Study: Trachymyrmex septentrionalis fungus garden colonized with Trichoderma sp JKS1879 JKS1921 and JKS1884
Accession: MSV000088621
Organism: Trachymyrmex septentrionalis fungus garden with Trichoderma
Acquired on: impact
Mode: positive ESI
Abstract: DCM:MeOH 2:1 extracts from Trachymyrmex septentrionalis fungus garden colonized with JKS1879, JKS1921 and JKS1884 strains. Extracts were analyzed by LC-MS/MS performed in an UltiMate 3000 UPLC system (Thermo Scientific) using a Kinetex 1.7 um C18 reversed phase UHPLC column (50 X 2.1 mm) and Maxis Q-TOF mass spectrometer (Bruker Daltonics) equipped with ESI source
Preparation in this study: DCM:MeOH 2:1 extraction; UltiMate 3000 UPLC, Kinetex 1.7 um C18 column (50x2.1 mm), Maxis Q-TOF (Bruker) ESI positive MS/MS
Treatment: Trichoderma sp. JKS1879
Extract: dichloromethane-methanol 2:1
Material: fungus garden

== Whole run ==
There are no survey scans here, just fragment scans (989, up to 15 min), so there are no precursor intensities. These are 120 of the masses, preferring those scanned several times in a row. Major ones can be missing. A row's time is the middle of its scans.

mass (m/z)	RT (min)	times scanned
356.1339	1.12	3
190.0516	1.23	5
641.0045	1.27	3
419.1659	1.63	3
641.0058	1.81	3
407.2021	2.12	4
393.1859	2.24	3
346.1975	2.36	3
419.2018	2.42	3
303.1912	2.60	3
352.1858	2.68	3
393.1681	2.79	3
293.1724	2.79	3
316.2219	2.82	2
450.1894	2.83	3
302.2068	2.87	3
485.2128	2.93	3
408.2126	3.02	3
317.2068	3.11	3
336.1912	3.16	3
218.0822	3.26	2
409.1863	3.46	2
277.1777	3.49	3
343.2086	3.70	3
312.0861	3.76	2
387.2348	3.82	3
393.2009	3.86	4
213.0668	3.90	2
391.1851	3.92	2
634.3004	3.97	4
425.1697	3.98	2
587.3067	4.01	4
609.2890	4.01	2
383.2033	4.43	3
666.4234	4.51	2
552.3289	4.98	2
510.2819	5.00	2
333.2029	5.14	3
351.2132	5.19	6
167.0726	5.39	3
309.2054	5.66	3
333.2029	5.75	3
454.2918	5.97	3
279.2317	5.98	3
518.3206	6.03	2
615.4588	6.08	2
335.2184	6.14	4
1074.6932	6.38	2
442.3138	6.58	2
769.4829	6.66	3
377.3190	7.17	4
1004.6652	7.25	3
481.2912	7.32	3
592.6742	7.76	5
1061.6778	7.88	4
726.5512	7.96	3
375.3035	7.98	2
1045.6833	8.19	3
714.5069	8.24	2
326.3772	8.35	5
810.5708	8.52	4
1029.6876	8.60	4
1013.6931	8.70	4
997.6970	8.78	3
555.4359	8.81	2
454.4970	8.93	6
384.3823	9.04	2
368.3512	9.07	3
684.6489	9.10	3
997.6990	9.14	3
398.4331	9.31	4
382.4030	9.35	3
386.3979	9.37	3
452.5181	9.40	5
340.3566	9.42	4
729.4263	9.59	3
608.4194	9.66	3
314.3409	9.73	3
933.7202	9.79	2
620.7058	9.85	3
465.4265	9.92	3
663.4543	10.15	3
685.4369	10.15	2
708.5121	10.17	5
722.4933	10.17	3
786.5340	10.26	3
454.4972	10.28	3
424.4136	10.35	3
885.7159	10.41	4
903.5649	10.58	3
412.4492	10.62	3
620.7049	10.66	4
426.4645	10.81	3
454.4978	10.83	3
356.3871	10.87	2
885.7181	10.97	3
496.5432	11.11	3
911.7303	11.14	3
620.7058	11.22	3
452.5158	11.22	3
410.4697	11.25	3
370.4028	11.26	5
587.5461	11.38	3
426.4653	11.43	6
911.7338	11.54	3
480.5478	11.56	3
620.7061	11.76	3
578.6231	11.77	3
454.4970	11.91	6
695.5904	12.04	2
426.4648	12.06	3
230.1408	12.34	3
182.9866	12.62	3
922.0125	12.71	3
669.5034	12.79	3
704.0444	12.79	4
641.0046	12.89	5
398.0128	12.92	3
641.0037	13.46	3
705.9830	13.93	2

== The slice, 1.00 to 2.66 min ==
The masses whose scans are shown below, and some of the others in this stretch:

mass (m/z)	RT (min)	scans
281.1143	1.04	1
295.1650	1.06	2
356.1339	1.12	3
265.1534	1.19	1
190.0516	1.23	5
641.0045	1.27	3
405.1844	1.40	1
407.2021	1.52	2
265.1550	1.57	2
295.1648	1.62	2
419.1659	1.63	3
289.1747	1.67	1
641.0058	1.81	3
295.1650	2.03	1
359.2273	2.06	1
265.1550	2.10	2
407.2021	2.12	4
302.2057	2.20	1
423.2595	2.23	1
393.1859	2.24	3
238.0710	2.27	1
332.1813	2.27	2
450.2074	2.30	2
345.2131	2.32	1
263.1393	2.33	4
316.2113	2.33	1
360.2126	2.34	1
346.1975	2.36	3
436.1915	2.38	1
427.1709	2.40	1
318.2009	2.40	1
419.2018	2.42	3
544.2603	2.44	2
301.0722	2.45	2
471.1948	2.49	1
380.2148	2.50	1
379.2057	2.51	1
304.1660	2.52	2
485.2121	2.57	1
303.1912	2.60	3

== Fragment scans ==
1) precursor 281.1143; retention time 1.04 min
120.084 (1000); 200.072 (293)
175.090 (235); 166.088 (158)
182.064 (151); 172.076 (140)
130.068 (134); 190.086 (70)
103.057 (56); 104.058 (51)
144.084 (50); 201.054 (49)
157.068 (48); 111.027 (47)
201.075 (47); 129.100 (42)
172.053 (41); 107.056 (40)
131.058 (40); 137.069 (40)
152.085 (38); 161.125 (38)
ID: Likely Asp-Phe, NC(CC(=O)O)C(=O)NC(Cc1ccccc1)C(=O)O or a close isomer (C13H16N2O5, [M+H]+). Some main peaks are unassigned, so the spectrum may be mixed.

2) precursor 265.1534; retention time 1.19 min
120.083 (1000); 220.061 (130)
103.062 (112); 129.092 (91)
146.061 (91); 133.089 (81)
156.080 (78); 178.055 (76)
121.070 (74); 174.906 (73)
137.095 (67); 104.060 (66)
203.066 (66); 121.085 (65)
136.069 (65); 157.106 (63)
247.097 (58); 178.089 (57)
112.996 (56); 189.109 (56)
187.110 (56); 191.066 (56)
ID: Likely formula C14H20N2O3 ([M+H]+, ion C14H21N2O3+). Likely class: Carboxylic acids and derivatives.
Peak formulas, by exact mass:
  120.083: C8H10N+ (C6H11NO3 lost)
  129.092: C7H13O2+ (C7H8N2O lost)
  146.061: C9H8NO+ (C5H13NO2 lost)
  178.089: C10H12NO2+ (C4H9NO lost)
  187.110: C8H15N2O3+ (C6H6 lost)

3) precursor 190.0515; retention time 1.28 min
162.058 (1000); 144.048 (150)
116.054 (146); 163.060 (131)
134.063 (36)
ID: Ion formula probably C7H12NO3S+. A better scan would help confirm this.

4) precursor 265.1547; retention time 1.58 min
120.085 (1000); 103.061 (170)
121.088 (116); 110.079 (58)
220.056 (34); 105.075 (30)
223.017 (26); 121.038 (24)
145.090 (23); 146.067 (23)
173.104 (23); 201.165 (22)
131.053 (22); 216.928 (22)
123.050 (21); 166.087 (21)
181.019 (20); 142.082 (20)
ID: Likely formula C14H20N2O3 ([M+H]+, ion C14H21N2O3+). Some main peaks are unassigned, so the spectrum may be mixed.

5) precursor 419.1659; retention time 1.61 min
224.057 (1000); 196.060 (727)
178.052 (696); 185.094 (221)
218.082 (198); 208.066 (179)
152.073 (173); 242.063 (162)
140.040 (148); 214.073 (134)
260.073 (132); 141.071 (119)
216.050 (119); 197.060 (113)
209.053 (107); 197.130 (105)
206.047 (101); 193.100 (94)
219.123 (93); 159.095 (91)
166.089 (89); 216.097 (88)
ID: Small ions: 152.073 C8H10NO2+, 141.071 C11H9+. Formula candidates: C18H31N2O5S2+, score 0.11. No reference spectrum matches.

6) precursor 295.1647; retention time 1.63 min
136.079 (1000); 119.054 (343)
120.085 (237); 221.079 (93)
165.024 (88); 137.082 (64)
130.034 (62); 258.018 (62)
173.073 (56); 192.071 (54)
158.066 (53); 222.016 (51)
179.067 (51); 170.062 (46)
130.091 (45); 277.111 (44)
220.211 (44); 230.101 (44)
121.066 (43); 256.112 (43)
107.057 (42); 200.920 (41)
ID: Likely formula C15H22N2O4 ([M+H]+, ion C15H23N2O4+). Some main peaks are unassigned, so the spectrum may be mixed.

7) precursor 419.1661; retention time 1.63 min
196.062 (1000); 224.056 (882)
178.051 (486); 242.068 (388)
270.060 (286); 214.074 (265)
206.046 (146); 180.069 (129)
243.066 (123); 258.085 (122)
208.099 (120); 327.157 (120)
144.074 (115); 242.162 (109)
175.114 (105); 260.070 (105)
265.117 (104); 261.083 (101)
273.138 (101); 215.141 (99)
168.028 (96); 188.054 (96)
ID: Formula candidates: C17H27N2O10+, score 0.17. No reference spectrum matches.

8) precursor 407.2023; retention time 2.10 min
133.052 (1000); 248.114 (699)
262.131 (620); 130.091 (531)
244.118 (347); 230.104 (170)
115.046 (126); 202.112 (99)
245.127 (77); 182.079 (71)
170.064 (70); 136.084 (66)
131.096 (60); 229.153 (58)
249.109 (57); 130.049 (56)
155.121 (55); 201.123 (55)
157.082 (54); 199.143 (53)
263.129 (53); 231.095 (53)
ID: Ion formula probably C17H31N2O9+.
Peak formulas, by exact mass:
  133.052: C8H7NO+•
  201.123: C9H17N2O3+
  230.104: C10H16NO5+ (C7H15NO4 lost)
  244.118: C11H18NO5+ (C6H13NO4 lost)
  248.114: C10H18NO6+ (C7H13NO3 lost)
  249.109: C9H17N2O6+ (C8H14O3 lost)
  262.131: C11H20NO6+ (C6H11NO3 lost)
  263.129: C15H19O4+

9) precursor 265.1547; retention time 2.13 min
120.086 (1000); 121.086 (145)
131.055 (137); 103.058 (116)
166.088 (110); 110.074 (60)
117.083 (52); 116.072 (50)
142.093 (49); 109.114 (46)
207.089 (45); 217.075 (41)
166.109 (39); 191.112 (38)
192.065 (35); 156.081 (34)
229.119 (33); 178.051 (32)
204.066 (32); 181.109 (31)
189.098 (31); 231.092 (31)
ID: Composition C14H21N2O3+; not identified further. A better scan would help confirm this. Some main peaks are unassigned, so the spectrum may be mixed.

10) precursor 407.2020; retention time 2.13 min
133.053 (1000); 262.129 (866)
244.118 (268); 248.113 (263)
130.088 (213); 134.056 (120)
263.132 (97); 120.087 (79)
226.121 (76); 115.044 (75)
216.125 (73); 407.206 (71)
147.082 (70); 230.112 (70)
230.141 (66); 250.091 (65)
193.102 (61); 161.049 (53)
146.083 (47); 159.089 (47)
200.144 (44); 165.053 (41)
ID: Ion formula probably C17H31N2O9+. A better scan would help confirm this.
Peak formulas, by exact mass:
  130.088: C6H12NO2+
  133.053: C8H7NO+•
  146.083: C6H12NO3+
  147.082: C10H11O+
  193.102: C15H13+
  200.144: C14H18N+
  216.125: C10H18NO4+ (C7H13NO5 lost)
  230.141: C11H20NO4+ (C6H11NO5 lost)
  244.118: C11H18NO5+ (C6H13NO4 lost)
  248.113: C10H18NO6+ (C7H13NO3 lost)
  262.129: C11H20NO6+ (C6H11NO3 lost)
  407.206: precursor

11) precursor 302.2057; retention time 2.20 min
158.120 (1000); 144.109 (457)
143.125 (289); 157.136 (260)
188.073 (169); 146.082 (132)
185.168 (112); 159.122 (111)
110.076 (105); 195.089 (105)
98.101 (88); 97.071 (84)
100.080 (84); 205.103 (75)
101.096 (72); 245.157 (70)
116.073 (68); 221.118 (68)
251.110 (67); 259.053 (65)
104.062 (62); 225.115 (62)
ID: Ion formula probably C14H28N3O4+. The call may need more than this one scan. Some main peaks are unassigned, so the spectrum may be mixed.

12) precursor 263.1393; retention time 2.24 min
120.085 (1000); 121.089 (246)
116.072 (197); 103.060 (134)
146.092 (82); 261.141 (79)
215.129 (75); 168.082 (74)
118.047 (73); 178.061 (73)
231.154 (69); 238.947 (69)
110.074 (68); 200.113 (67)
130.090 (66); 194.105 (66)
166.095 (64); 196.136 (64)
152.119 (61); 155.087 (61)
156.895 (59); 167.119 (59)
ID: Likely formula C14H18N2O3 ([M+H]+, ion C14H19N2O3+). Some main peaks are unassigned, so the spectrum may be mixed.

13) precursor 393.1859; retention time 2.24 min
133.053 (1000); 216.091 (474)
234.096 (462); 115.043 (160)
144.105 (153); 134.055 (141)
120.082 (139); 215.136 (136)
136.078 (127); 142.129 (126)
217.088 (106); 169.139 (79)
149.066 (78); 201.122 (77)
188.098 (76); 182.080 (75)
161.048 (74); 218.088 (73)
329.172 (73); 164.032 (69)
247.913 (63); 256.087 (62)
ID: Small ions: 136.078 C8H10NO+, 120.082 C8H10N+. Formula: undetermined. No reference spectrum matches.

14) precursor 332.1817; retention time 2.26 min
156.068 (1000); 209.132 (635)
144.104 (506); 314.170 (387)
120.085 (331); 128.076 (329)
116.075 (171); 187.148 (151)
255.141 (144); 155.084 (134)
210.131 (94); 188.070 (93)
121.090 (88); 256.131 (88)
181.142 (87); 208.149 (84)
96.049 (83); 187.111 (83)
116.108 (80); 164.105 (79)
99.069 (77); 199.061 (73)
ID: Likely formula C14H25N3O6 ([M+H]+, ion C14H26N3O6+).

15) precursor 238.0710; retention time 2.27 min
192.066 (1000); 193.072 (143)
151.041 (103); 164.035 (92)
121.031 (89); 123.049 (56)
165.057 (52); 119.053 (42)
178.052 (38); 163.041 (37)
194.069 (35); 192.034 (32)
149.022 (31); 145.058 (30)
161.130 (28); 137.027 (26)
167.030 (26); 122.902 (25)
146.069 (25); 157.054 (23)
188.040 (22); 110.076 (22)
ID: Likely formula C11H11NO5 ([M+H]+, ion C11H12NO5+). Likely class: Carboxylic acids and derivatives.
Peak formulas, by exact mass:
  164.035: C8H6NO3+ (C3H6O2 lost)
  165.057: C9H9O3+ (C2H3NO2 lost)
  192.066: C10H10NO3+ (CH2O2 lost)
Structure candidates for C11H11NO5 [M+H]+, most likely first:
  CC(C(=O)O)N1Cc2c(O)cc(O)cc2C1=O (in silico): 19%
  other: 81%

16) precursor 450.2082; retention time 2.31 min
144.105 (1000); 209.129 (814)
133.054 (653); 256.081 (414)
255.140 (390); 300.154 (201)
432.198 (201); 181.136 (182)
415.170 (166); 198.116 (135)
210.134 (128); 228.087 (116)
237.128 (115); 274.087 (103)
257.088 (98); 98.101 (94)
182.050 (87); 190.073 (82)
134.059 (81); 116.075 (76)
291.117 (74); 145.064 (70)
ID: Formula: undetermined. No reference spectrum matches.

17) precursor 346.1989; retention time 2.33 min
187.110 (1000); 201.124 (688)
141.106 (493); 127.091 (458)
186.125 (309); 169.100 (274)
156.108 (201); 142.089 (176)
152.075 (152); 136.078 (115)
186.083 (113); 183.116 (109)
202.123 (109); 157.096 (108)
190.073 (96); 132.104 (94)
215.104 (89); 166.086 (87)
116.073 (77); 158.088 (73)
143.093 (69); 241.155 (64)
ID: Ion formula probably C15H28N3O6+. A better scan would help confirm this.

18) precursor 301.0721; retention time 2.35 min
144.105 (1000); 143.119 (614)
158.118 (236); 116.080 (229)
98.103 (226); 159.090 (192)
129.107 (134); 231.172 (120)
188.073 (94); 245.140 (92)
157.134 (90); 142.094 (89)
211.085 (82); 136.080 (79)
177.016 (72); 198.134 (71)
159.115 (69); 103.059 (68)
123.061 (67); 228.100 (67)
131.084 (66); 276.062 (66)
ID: Small ions: 143.119 C7H15N2O+. Formula: undetermined. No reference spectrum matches.

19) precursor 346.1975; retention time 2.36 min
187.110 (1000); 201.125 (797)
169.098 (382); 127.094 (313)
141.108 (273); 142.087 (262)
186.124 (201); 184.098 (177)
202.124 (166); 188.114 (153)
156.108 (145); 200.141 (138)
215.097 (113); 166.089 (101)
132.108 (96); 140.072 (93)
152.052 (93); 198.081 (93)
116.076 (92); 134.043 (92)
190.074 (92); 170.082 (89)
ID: Likely formula C15H27N3O6 ([M+H]+, ion C15H28N3O6+). A better scan would help confirm this.
Peak formulas, by exact mass:
  140.072: C7H10NO2+
  142.087: C7H12NO2+
  169.098: C8H13N2O2+ (C7H15NO4 lost)
  170.082: C8H12NO3+ (C7H16N2O3 lost)
  184.098: C9H14NO3+ (C6H14N2O3 lost)
  186.124: C8H16N3O2+ (C7H12O4 lost)
  187.110: C8H15N2O3+ (C7H13NO3 lost)
  200.141: C9H18N3O2+ (C6H10O4 lost)
  201.125: C9H17N2O3+ (C6H11NO3 lost)
  202.124: C13H16NO+

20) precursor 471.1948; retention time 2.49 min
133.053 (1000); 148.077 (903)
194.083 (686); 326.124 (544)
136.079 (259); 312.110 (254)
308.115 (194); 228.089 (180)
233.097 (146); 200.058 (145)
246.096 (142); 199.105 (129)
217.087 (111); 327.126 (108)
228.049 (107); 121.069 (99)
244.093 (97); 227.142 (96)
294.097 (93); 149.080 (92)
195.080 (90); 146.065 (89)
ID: Formula candidates: C25H31N2O5S+, score 0.14. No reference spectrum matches.

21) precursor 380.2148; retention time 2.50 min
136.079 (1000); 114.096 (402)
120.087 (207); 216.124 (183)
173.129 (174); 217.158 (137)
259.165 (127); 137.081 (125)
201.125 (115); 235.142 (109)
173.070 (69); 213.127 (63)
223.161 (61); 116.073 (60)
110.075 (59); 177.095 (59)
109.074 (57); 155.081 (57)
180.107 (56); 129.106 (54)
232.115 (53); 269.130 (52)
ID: Composition C19H30N3O5+; not identified further. A better scan would help confirm this. Some main peaks are unassigned, so the spectrum may be mixed.

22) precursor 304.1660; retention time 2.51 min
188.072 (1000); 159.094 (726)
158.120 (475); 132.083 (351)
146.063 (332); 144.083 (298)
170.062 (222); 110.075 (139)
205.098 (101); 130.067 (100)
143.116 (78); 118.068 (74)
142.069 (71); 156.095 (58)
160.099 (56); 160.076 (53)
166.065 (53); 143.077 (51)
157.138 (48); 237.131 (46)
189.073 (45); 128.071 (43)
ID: Composition C16H22N3O3+; not identified further. A better scan would help confirm this. Some main peaks are unassigned, so the spectrum may be mixed.

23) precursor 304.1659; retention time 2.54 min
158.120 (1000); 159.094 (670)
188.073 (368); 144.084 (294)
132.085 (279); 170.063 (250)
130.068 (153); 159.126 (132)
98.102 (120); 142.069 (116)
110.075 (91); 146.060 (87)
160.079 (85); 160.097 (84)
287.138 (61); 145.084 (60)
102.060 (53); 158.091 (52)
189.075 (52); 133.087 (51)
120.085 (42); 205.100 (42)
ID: Ion formula probably C16H22N3O3+. Some main peaks are unassigned, so the spectrum may be mixed.

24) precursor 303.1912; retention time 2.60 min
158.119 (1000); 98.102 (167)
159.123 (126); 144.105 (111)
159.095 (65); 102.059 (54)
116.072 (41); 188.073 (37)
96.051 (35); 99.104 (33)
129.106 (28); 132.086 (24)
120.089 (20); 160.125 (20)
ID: Likely formula C14H26N2O5 ([M+H]+, ion C14H27N2O5+). Likely class: Carboxylic acids and derivatives.
Peak formulas, by exact mass:
  116.072: C5H10NO2+ (C9H17NO3 lost)
  158.119: C8H16NO2+ (C6H11NO3 lost)

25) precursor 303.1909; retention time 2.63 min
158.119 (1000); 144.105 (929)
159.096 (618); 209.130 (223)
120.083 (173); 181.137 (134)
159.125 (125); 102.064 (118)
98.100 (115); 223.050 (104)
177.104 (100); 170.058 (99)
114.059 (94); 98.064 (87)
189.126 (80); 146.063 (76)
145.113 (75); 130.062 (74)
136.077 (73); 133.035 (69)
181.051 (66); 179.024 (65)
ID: Ion formula probably C14H27N2O5+. A better scan would help confirm this. Some main peaks are unassigned, so the spectrum may be mixed.

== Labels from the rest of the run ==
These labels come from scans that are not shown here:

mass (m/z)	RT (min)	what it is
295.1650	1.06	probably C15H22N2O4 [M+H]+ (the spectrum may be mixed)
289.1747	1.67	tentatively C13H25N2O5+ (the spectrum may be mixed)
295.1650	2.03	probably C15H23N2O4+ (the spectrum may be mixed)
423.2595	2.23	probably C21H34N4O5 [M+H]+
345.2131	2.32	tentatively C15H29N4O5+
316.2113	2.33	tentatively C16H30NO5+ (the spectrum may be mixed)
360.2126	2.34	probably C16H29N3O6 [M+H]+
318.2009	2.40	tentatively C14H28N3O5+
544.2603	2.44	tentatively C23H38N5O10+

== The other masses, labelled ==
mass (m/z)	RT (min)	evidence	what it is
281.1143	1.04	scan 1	likely Asp-Phe or an isomer, C13H16N2O5 [M+H]+ (the spectrum may be mixed)
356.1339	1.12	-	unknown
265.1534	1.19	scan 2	probably C14H20N2O3 [M+H]+
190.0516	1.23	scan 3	tentatively C7H12NO3S+
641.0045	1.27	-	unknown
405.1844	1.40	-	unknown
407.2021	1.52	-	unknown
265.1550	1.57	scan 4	probably C14H20N2O3 [M+H]+ (the spectrum may be mixed)
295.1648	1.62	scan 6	probably C15H22N2O4 [M+H]+ (the spectrum may be mixed)
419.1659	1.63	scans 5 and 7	unknown
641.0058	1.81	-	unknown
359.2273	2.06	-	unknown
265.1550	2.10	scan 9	probably C14H21N2O3+ (the spectrum may be mixed)
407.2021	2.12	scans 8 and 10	tentatively C17H31N2O9+
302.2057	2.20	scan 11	tentatively C14H28N3O4+ (the spectrum may be mixed)
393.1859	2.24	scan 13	unknown
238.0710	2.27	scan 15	probably C11H11NO5 [M+H]+
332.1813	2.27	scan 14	probably C14H25N3O6 [M+H]+
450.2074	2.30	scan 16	unknown
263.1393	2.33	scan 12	probably C14H18N2O3 [M+H]+ (the spectrum may be mixed)
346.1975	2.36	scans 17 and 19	probably C15H27N3O6 [M+H]+
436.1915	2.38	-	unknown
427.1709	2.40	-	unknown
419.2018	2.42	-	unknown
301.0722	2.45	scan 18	unknown
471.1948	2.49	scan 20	unknown
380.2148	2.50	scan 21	probably C19H30N3O5+ (the spectrum may be mixed)
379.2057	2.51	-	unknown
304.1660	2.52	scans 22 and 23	probably C16H22N3O3+ (the spectrum may be mixed)
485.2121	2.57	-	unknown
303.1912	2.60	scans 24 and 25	probably C14H26N2O5 [M+H]+